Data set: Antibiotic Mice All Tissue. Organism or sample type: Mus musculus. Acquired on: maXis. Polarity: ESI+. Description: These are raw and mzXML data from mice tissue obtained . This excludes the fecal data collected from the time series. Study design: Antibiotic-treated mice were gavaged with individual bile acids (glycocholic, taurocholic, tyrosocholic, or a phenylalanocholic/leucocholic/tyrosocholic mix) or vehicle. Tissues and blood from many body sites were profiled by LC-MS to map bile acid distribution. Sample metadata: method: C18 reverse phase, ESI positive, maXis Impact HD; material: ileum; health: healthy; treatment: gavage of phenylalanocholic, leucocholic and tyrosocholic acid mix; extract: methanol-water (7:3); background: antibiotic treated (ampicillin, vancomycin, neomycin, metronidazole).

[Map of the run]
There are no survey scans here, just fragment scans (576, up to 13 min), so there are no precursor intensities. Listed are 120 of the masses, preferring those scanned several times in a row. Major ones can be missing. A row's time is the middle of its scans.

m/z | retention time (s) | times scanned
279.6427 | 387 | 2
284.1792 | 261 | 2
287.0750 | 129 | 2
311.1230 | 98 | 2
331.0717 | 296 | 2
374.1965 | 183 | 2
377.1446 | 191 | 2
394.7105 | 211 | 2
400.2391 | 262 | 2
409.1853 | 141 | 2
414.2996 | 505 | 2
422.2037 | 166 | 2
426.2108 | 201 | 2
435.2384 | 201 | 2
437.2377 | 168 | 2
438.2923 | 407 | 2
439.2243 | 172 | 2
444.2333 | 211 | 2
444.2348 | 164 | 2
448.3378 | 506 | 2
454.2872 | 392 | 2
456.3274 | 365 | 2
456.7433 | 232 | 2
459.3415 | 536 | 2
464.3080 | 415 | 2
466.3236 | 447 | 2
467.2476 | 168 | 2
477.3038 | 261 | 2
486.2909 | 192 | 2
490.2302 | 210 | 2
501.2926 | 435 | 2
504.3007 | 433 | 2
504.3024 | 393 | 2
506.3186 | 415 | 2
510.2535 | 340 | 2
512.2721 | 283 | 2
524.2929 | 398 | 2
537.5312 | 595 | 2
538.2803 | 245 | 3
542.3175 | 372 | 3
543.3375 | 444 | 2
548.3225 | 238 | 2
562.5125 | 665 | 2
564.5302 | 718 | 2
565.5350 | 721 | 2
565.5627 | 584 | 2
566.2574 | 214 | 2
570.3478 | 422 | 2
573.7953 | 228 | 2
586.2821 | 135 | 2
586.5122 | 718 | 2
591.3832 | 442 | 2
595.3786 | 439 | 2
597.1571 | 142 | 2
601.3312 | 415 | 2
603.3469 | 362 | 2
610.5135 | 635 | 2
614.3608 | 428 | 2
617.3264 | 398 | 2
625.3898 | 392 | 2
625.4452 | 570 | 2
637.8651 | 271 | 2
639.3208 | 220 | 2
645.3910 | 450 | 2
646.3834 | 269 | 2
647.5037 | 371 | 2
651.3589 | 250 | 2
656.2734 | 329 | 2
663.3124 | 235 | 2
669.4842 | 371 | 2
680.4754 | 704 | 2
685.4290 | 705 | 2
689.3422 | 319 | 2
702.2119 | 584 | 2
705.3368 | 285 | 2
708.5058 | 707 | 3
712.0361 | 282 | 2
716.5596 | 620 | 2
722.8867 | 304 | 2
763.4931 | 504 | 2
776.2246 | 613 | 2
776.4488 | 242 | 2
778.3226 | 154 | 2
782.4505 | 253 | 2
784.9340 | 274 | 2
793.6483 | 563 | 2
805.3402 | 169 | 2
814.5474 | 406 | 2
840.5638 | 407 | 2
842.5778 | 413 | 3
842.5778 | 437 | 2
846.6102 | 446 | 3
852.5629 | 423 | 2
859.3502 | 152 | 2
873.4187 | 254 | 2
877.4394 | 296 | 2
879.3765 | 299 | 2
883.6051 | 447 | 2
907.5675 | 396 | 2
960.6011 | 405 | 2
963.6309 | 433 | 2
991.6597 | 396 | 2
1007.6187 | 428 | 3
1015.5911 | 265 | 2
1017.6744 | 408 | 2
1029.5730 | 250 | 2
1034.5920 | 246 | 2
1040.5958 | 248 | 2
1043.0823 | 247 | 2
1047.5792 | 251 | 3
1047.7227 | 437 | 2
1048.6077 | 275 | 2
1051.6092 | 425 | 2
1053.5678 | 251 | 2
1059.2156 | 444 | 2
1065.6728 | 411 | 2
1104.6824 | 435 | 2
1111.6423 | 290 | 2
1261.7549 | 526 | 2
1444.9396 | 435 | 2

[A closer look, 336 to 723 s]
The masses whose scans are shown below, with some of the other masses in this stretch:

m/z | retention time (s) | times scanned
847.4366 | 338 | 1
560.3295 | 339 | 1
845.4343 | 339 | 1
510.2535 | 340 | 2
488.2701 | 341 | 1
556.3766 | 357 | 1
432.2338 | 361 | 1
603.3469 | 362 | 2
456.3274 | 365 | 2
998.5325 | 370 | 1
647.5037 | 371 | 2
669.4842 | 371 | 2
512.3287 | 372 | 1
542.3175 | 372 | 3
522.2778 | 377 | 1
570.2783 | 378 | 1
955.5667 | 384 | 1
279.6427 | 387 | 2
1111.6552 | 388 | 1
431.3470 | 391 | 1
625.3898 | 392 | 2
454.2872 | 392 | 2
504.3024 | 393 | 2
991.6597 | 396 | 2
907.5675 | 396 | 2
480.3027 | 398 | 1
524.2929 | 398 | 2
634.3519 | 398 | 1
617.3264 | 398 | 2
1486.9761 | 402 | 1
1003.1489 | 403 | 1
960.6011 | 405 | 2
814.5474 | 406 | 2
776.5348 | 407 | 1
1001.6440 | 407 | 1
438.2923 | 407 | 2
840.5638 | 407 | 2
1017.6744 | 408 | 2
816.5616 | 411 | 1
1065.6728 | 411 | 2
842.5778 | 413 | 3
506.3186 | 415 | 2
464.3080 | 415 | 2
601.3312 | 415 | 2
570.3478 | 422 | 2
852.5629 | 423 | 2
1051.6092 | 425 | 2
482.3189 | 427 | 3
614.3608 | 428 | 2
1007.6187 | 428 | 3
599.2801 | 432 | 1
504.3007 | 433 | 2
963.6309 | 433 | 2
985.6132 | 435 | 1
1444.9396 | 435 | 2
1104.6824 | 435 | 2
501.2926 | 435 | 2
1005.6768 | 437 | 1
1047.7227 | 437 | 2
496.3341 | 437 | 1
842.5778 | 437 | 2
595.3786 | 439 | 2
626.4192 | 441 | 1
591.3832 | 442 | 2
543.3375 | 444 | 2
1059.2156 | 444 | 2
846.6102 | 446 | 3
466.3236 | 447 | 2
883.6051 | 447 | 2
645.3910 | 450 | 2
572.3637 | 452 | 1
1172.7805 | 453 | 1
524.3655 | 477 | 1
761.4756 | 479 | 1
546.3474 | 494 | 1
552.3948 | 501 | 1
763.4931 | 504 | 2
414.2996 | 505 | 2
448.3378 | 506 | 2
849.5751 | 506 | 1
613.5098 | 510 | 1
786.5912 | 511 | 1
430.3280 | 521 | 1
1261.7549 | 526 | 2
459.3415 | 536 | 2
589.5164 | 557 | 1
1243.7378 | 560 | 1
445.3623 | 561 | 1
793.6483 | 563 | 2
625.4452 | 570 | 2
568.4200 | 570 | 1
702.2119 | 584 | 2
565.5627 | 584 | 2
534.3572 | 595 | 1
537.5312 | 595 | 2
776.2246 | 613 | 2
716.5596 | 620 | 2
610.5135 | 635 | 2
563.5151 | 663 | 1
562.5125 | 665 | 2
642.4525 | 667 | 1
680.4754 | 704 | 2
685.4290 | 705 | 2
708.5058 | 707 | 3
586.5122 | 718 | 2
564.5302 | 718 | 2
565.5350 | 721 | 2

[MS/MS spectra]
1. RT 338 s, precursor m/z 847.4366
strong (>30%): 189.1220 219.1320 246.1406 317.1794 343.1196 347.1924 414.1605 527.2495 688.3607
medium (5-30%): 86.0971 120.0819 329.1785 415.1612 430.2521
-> By mass alone: 86.0971 C5H12N+.

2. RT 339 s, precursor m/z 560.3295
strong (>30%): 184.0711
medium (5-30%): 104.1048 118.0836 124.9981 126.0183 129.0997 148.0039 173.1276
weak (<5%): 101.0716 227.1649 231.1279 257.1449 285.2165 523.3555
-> A weak lead: LPC 20:4;O, C28H50NO8P, [M+H]+.
Peak formulas, by exact mass:
124.9981 = C2H6O4P+
126.0183 = C5H4NO3+
184.0711 = C5H15NO4P+
227.1649 = C13H23O3+

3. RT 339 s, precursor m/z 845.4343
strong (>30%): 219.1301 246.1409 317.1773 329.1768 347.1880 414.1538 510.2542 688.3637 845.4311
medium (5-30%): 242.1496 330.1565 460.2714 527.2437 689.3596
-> No annotation.

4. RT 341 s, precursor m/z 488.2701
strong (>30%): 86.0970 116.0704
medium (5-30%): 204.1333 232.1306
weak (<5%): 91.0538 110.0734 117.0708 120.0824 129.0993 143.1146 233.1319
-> The ion is C26H38N3O6+.
Peak formulas, by exact mass:
86.0970 = C5H12N+
91.0538 = C7H7+
116.0704 = C5H10NO2+
204.1333 = C8H18N3O3+

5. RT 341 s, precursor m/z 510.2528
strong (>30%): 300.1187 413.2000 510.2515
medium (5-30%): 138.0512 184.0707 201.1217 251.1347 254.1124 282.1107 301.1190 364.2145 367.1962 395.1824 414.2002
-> C26H37N3NaO6+; most likely C26H37N3O6 as [M+Na]+. No structure assigned. Another ion of the same compound would help confirm this.
Peak formulas, by exact mass:
184.0707 = C7H10N3O3+
251.1347 = C11H20N2NaO3+
367.1962 = C20H28N2NaO3+ loss of C6H9NO3
413.2000 = C21H30N2NaO5+ loss of C5H7NO
510.2515 = C26H37N3NaO6+ (precursor)

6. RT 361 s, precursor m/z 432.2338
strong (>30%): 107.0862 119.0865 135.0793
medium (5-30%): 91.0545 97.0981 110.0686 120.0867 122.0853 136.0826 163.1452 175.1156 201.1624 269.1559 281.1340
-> By mass alone: 107.0862 C8H11+, 91.0545 C7H7+. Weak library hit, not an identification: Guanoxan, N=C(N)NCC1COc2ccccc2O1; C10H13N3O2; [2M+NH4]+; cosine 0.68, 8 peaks.

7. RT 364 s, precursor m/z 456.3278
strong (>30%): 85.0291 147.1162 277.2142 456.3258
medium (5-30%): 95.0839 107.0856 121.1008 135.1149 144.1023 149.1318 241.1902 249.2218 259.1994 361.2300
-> CAR 18:2;O2, C25H45NO6, [M+H]+; acylcarnitine by its class-specific fragments.
Peak formulas, by exact mass:
85.0291 = C4H5O2+
95.0839 = C7H11+
107.0856 = C8H11+
121.1008 = C9H13+
135.1149 = C10H15+
144.1023 = C7H14NO2+
147.1162 = C11H15+
149.1318 = C11H17+
249.2218 = C17H29O+
277.2142 = C18H29O2+ loss of C7H17NO4
456.3258 = C25H46NO6+ (precursor)

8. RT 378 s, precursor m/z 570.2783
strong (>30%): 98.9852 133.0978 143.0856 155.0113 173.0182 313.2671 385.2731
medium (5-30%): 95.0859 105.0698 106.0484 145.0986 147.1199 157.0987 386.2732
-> Level 3: C28H44NO9P | [M+H]+ | LPS 22:6 or isomer.
Peak formulas, by exact mass:
95.0859 = C7H11+
98.9852 = H4O4P+
105.0698 = C8H9+
106.0484 = C3H8NO3+
143.0856 = C11H11+

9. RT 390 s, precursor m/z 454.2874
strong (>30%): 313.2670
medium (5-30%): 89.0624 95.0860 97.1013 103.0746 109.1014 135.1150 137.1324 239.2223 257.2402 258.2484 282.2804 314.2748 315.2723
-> A weak lead: LPE 16:0, C21H44NO7P, [M+H]+.
Peak formulas, by exact mass:
95.0860 = C7H11+
97.1013 = C7H13+
103.0746 = C5H11O2+
109.1014 = C8H13+
135.1150 = C10H15+
137.1324 = C10H17+
282.2804 = C18H36NO+ loss of C3H9O6P

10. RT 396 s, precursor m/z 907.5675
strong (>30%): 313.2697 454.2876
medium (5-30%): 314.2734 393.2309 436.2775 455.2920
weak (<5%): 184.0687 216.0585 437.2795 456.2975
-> Comes out with scan 9, and the two masses fit one molecule, C21H44NO7P, as [M+H]+ there and [2M+H]+ here. That would make the ion C42H89N2O14P2+.
Peak formulas, by exact mass:
313.2697 = C19H37O3+

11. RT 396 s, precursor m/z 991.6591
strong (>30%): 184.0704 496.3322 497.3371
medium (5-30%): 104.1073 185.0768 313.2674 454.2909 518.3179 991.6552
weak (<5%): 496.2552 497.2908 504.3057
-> The ion is C48H101N2O14P2+.
Peak formulas, by exact mass:
104.1073 = C5H14NO+
185.0768 = C4H13N2O6+

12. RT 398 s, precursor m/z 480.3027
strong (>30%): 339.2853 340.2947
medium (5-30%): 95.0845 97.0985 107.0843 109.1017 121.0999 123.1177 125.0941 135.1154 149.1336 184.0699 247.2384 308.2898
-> The ion is C23H47NO7P+.
Peak formulas, by exact mass:
95.0845 = C7H11+
107.0843 = C8H11+
109.1017 = C8H13+
121.0999 = C9H13+
123.1177 = C9H15+
125.0941 = C8H13O+
135.1154 = C10H15+
149.1336 = C11H17+
339.2853 = C21H39O3+ loss of C2H8NO4P

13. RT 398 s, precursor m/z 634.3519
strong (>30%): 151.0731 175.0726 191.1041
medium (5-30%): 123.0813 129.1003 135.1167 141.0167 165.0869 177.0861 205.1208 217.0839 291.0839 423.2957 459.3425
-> Tentative composition C34H52NO10+. Another ion of the same compound would help confirm this. Some main peaks are unassigned, so the spectrum may be mixed.

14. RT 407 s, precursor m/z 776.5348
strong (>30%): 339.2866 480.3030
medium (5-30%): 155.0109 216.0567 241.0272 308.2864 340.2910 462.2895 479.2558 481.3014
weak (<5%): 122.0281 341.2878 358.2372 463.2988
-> Tentative composition C41H79NO10P+.
Peak formulas, by exact mass:
339.2866 = C21H39O3+
480.3030 = C23H47NO7P+

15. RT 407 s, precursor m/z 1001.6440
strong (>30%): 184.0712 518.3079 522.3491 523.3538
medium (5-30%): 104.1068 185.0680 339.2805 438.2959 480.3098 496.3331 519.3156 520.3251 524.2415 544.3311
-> By mass alone: 104.1068 C5H14NO+.

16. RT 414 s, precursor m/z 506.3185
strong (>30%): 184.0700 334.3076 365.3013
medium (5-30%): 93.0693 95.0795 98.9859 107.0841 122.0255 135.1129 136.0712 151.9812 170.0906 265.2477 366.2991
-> The ion is best explained as C25H49NO7P+.
Peak formulas, by exact mass:
93.0693 = C7H9+
107.0841 = C8H11+
334.3076 = C22H40NO+ loss of C3H9O6P
365.3013 = C23H41O3+ loss of C2H8NO4P
366.2991 = C22H40NO3+ loss of C3H9O4P

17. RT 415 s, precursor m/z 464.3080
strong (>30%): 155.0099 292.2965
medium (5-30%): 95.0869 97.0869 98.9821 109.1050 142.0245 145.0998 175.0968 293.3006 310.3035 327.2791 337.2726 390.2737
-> C23H47NO6P+; most likely C23H46NO6P as [M+H]+. No structure assigned.
Possible structures for C23H46NO6P [M+H]+ (probability):
CCCCCC=CCC=CCCCCCCCCNCCOP(=O)(O)OCC(O)CO (in silico), p=0.14
something else, p=0.86
Peak formulas, by exact mass:
95.0869 = C7H11+
142.0245 = C2H9NO4P+
145.0998 = C11H13+
155.0099 = C3H8O5P+
292.2965 = C20H38N+ loss of C3H9O6P
337.2726 = C21H37O3+
390.2737 = C20H41NO4P+ loss of C3H6O2

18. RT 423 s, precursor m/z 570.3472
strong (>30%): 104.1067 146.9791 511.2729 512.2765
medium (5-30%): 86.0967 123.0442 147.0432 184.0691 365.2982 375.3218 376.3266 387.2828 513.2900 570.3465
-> Level 4: C28H54NNaO7P+.
Peak formulas, by exact mass:
86.0967 = C5H12N+
104.1067 = C5H14NO+
123.0442 = C7H7O2+
147.0432 = C9H7O2+
511.2729 = C25H45NaO7P+ loss of C3H9N
513.2900 = C25H47NaO7P+ loss of C3H7N
570.3465 = C28H54NNaO7P+ (precursor)

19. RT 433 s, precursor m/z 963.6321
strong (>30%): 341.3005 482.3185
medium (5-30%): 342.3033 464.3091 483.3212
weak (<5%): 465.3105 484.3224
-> The ion is C46H97N2O14P2+. Class: Glycerophospholipids.
Peak formulas, by exact mass:
341.3005 = C21H41O3+

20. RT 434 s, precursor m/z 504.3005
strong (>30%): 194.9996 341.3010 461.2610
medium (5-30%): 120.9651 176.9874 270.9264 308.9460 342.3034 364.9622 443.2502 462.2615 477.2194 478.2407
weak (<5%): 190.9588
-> The ion is C23H48NNaO7P+.
Peak formulas, by exact mass:
341.3010 = C21H41O3+ loss of C2H7NNaO4P
443.2502 = C21H41NaO6P+ loss of C2H7NO
461.2610 = C21H43NaO7P+ loss of C2H5N

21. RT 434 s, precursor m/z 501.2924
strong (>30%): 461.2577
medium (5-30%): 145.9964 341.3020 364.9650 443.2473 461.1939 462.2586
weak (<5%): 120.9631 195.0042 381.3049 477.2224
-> The ion is C24H47NaO7P+. Another ion of the same compound would help confirm this.
Peak formulas, by exact mass:
341.3020 = C21H41O3+ loss of C3H6NaO4P
443.2473 = C21H41NaO6P+ loss of C3H6O
461.2577 = C21H43NaO7P+ loss of C3H4

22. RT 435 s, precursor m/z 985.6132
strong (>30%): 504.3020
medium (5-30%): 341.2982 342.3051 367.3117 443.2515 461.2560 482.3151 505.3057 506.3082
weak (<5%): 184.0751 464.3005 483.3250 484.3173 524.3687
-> A weak lead: LPE 18:0, C23H48NO7P, [2M+Na]+. Another ion of the same compound would help confirm this.
Peak formulas, by exact mass:
184.0751 = C12H10NO+

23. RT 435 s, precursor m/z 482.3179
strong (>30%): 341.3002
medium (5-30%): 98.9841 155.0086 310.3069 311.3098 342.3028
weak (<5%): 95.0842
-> Tentative composition C23H49NO7P+. Another ion of the same compound would help confirm this.

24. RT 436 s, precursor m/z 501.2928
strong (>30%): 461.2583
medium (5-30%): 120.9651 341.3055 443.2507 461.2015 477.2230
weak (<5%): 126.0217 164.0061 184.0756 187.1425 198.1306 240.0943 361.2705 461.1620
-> The ion is C24H47NaO7P+. Another ion of the same compound would help confirm this.
Peak formulas, by exact mass:
341.3055 = C21H41O3+ loss of C3H6NaO4P
461.2583 = C21H43NaO7P+ loss of C3H4

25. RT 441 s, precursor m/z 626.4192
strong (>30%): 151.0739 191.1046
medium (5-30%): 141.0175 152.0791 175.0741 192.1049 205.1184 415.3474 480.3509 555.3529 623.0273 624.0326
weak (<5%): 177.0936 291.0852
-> C34H60NO9+; most likely C34H56O9 as [M+NH4]+. No structure assigned. Class: Prenol lipids.
Peak formulas, by exact mass:
141.0175 = C6H5O4+
151.0739 = C9H11O2+
175.0741 = C11H11O2+
191.1046 = C12H15O2+
291.0852 = C15H15O6+
555.3529 = C30H51O9+ loss of C4H9N

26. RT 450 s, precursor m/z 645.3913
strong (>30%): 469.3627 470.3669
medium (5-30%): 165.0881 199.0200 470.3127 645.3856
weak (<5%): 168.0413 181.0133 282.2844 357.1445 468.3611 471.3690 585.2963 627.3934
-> C35H58NaO9+; most likely C35H58O9 as [M+Na]+. No structure assigned.
Peak formulas, by exact mass:
165.0881 = C8H14NaO2+
181.0133 = C8H5O5+
199.0200 = C6H8NaO6+
469.3627 = C29H50NaO3+ loss of C6H8O6

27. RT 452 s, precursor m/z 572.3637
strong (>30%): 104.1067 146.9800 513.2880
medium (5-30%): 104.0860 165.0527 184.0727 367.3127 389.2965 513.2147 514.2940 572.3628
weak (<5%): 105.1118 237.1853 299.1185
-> Neutral losses: C3H9N to 513.2880. By mass alone: 104.1067 C5H14NO+.

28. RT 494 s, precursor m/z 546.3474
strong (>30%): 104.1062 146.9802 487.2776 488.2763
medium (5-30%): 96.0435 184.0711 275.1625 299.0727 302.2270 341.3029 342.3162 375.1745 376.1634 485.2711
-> A weak lead: LPC 18:0, C26H54NO7P, [M+Na]+.
Peak formulas, by exact mass:
96.0435 = C5H6NO+
104.1062 = C5H14NO+
146.9802 = C2H5NaO4P+
341.3029 = C21H41O3+
342.3162 = C24H40N+
487.2776 = C23H45NaO7P+ loss of C3H9N
488.2763 = C22H44NNaO7P+ loss of C4H10

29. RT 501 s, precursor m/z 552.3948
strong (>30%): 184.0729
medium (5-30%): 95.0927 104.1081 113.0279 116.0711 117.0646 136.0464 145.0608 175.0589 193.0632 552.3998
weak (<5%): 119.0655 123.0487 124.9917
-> By mass alone: 116.0711 C5H10NO2+, 104.1081 C5H14NO+.

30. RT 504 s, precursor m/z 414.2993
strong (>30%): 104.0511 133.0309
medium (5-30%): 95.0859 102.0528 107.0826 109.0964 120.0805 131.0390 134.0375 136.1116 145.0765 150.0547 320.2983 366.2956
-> C23H44NO3S+; most likely C23H43NO3S as [M+H]+. No structure assigned.
Peak formulas, by exact mass:
95.0859 = C7H11+
104.0511 = C4H10NS+
120.0805 = C8H10N+
133.0309 = C5H9O2S+
136.1116 = C9H14N+
150.0547 = C8H8NO2+

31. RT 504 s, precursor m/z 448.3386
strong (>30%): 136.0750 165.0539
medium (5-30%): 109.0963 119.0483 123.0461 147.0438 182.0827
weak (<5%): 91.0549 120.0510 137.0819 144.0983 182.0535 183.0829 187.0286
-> [M+H]+ of C27H45NO4; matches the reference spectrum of CCCCCCCCCCCCCCCCCC(=O)NC(Cc1ccc(O)cc1)C(=O)O. Chain isomers are possible.
Peak formulas, by exact mass:
91.0549 = C7H7+
119.0483 = C8H7O+
136.0750 = C8H10NO+
137.0819 = C5H13O4+
147.0438 = C9H7O2+
165.0539 = C9H9O3+

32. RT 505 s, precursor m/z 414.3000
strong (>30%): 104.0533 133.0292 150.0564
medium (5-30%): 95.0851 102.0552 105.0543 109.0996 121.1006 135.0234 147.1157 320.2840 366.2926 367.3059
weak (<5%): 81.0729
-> C23H43NO3S, [M+H]+: FA 18:1 amide of methionine or an isomer (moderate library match). The chain is known only by its carbons and double bonds.
Peak formulas, by exact mass:
95.0851 = C7H11+
102.0552 = C4H8NO2+
104.0533 = C4H10NS+
109.0996 = C8H13+
121.1006 = C9H13+
133.0292 = C8H5O2+
150.0564 = C5H12NO2S+

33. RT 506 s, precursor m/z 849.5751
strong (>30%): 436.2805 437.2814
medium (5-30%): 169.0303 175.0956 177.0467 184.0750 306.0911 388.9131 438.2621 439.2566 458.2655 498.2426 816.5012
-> Comes out with scan 32, and the two masses fit one molecule, C23H43NO3S, as [M+H]+ there and [2M+Na]+ here. Probably FA 18:1 amide of methionine, C23H43NO3S, as [2M+Na]+. Another ion of the same compound would help confirm this.
Peak formulas, by exact mass:
175.0956 = C8H15O4+

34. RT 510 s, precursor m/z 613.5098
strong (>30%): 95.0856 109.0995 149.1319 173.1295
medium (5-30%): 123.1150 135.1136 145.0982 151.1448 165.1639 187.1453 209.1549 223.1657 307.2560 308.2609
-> By mass alone: 165.1639 C12H21+, 95.0856 C7H11+.

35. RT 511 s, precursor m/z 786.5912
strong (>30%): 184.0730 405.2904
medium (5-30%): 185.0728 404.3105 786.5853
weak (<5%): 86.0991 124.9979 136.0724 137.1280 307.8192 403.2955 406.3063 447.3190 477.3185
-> Tentative composition C44H85NO8P+.
Peak formulas, by exact mass:
184.0730 = C5H15NO4P+

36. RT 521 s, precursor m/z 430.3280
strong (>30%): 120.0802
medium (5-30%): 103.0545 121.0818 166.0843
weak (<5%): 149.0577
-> C27H44NO3+; most likely C27H43NO3 as [M+H]+. No structure assigned. Class: Carboxylic acids and derivatives.
Peak formulas, by exact mass:
103.0545 = C8H7+
120.0802 = C8H10N+
166.0843 = C9H12NO2+

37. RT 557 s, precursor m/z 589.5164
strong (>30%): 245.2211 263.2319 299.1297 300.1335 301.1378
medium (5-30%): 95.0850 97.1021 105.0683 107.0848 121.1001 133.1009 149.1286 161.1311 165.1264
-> Tentative composition C38H69O4+.

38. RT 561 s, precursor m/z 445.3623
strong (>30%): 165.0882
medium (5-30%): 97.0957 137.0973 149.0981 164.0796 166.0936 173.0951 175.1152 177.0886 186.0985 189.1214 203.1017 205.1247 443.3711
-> Tentative composition C29H49O3+. Some main peaks are unassigned, so the spectrum may be mixed.

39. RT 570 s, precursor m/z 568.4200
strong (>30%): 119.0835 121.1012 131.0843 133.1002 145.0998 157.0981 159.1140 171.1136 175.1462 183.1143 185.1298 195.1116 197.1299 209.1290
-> By mass alone: 121.1012 C9H13+.

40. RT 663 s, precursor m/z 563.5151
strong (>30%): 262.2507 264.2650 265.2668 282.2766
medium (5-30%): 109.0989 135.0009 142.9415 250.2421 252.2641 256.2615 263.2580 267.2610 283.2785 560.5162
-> Tentative composition C36H68NO3+. What was isolated is the M+1 isotope of that ion.

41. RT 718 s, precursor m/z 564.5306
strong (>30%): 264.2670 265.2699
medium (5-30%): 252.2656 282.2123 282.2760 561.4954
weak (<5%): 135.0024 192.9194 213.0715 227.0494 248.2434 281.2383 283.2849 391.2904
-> The fragments point to ceramide: Cer 18:1;O2/18:1, C36H69NO3, [M+H]+.
Peak formulas, by exact mass:
252.2656 = C17H34N+
264.2670 = C18H34N+
282.2760 = C18H36NO+

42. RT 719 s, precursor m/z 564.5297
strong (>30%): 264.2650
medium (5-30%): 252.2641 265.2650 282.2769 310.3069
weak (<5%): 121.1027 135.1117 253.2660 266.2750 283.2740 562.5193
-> ceramide; Cer 18:1;O2/18:1; C36H69NO3; [M+H]+. Double-bond positions are not determined.
Peak formulas, by exact mass:
264.2650 = C18H34N+
282.2769 = C18H36NO+
310.3069 = C20H40NO+

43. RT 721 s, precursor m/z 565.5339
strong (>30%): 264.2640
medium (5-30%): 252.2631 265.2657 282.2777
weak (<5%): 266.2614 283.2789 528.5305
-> The ion is C36H70NO3+. What was isolated is the M+1 isotope of that ion.

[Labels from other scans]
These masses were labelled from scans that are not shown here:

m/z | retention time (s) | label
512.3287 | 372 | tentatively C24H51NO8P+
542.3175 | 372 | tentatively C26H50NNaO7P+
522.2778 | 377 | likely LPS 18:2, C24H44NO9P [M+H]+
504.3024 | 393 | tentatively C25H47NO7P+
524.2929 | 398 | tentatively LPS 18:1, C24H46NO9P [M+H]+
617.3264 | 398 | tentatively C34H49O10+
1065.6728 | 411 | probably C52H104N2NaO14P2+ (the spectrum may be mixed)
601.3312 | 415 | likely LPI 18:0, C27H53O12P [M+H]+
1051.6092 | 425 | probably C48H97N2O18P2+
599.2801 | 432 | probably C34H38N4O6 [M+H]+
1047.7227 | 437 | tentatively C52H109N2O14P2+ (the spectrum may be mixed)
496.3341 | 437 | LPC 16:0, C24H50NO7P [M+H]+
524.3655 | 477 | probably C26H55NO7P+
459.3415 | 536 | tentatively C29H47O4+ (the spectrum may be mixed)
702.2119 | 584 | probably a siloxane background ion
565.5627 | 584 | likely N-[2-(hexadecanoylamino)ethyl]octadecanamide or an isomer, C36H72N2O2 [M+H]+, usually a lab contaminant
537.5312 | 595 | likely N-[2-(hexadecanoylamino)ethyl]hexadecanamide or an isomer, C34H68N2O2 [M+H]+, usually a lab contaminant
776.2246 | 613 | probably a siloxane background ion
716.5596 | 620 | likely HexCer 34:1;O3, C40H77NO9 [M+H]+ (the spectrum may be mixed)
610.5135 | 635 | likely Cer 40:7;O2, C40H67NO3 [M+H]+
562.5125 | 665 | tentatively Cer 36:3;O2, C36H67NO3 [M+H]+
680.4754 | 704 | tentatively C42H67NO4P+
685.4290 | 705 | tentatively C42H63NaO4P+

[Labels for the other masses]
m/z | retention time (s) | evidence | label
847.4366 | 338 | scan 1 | unlabelled
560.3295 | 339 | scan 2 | tentatively LPC 20:4;O, C28H50NO8P [M+H]+
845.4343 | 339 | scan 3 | unlabelled
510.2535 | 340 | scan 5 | probably C26H37N3O6 [M+Na]+
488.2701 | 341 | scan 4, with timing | probably [M+H]+ of the molecule that gives 510.2535 (C26H37N3O6)
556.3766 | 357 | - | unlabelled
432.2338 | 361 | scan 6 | unlabelled
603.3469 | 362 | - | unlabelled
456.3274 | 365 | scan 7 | CAR 18:2;O2, C25H45NO6 [M+H]+
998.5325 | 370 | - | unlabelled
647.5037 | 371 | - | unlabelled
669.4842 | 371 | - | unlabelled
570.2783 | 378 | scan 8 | tentatively LPS 22:6 or an isomer, C28H44NO9P [M+H]+
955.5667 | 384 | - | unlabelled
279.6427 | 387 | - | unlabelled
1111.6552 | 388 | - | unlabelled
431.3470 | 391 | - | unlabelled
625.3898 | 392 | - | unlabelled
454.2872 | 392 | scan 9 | tentatively LPE 16:0, C21H44NO7P [M+H]+
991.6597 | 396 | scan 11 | C48H101N2O14P2+
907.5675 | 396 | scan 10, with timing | probably [2M+H]+ of the molecule that gives 454.2872 (tentatively LPE 16:0)
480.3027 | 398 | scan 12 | C23H47NO7P+
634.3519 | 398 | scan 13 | tentatively C34H52NO10+ (the spectrum may be mixed)
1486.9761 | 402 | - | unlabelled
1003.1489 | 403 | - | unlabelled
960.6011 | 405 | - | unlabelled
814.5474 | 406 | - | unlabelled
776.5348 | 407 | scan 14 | tentatively C41H79NO10P+
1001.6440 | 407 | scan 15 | unlabelled
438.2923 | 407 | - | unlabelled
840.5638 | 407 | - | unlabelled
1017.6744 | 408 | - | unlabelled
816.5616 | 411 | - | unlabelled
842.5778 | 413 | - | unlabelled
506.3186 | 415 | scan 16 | C25H49NO7P+
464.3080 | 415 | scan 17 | probably C23H46NO6P [M+H]+
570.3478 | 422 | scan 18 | C28H54NNaO7P+
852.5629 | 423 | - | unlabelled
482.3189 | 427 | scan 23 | tentatively C23H49NO7P+
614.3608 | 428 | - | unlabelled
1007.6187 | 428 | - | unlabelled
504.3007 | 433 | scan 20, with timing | probably [M+Na]+ of the molecule that gives 985.6132 (tentatively LPE 18:0)
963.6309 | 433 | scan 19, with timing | probably [2M+H]+ of the molecule that gives 985.6132 (tentatively LPE 18:0)
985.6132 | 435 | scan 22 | tentatively LPE 18:0, C23H48NO7P [2M+Na]+
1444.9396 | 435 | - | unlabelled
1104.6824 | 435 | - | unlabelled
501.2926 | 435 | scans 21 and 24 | probably C24H47NaO7P+
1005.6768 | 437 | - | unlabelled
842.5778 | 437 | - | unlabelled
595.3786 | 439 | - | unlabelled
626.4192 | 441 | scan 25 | probably C34H56O9 [M+NH4]+
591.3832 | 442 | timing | probably [M+H-H2O]+ of the molecule that gives 626.4192 (C34H56O9)
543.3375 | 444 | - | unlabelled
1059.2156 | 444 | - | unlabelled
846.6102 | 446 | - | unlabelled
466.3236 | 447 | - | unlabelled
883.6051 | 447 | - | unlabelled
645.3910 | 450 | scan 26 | probably C35H58O9 [M+Na]+
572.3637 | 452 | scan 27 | unlabelled
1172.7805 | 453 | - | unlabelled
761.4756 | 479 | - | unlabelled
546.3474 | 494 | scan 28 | tentatively LPC 18:0, C26H54NO7P [M+Na]+
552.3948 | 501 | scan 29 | unlabelled
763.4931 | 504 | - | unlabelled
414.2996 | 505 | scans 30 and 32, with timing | probably [M+H]+ of the molecule that gives 849.5751 (likely FA 18:1 amide of methionine)
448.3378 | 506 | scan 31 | putatively CCCCCCCCCCCCCCCCCC(=O)NC(Cc1ccc(O)cc1)C(=O)O or an isomer, C27H45NO4 [M+H]+
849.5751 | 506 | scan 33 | likely FA 18:1 amide of methionine, C23H43NO3S [2M+Na]+
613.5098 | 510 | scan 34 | unlabelled
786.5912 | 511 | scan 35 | tentatively C44H85NO8P+
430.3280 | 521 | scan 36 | probably C27H43NO3 [M+H]+
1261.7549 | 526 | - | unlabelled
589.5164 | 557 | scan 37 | tentatively C38H69O4+
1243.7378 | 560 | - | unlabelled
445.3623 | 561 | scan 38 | tentatively C29H49O3+ (the spectrum may be mixed)
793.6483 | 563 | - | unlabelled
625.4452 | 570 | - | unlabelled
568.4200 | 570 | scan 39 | unlabelled
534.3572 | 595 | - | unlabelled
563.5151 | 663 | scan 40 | perhaps an isotope peak of C36H68NO3+
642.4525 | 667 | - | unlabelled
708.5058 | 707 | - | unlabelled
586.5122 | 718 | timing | probably [M+Na]+ of the molecule that gives 564.5302 (Cer 18:1;O2/18:1)
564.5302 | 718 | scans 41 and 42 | Cer 18:1;O2/18:1, C36H69NO3 [M+H]+
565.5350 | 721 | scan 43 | perhaps an isotope peak of C36H70NO3+

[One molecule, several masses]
- At 340 s, 2 masses probably come from one molecule, C26H37N3O6: 510.2535 [M+Na]+ and 488.2701 [M+H]+.
- At 392 s, 2 masses probably come from one molecule, tentatively LPE 16:0 (C21H44NO7P): 454.2872 [M+H]+ and 907.5675 [2M+H]+.
- At 435 s, 3 masses probably come from one molecule, tentatively LPE 18:0 (C23H48NO7P): 985.6132 [2M+Na]+, 504.3007 [M+Na]+ and 963.6309 [2M+H]+.
- At 441 s, 2 masses probably come from one molecule, C34H56O9: 626.4192 [M+NH4]+ and 591.3832 [M+H-H2O]+.
- At 506 s, 2 masses probably come from one molecule, likely FA 18:1 amide of methionine (C23H43NO3S): 849.5751 [2M+Na]+ and 414.2996 [M+H]+.
- At 718 s, 2 masses probably come from one molecule, Cer 18:1;O2/18:1 (C36H69NO3): 564.5302 [M+H]+ and 586.5122 [M+Na]+.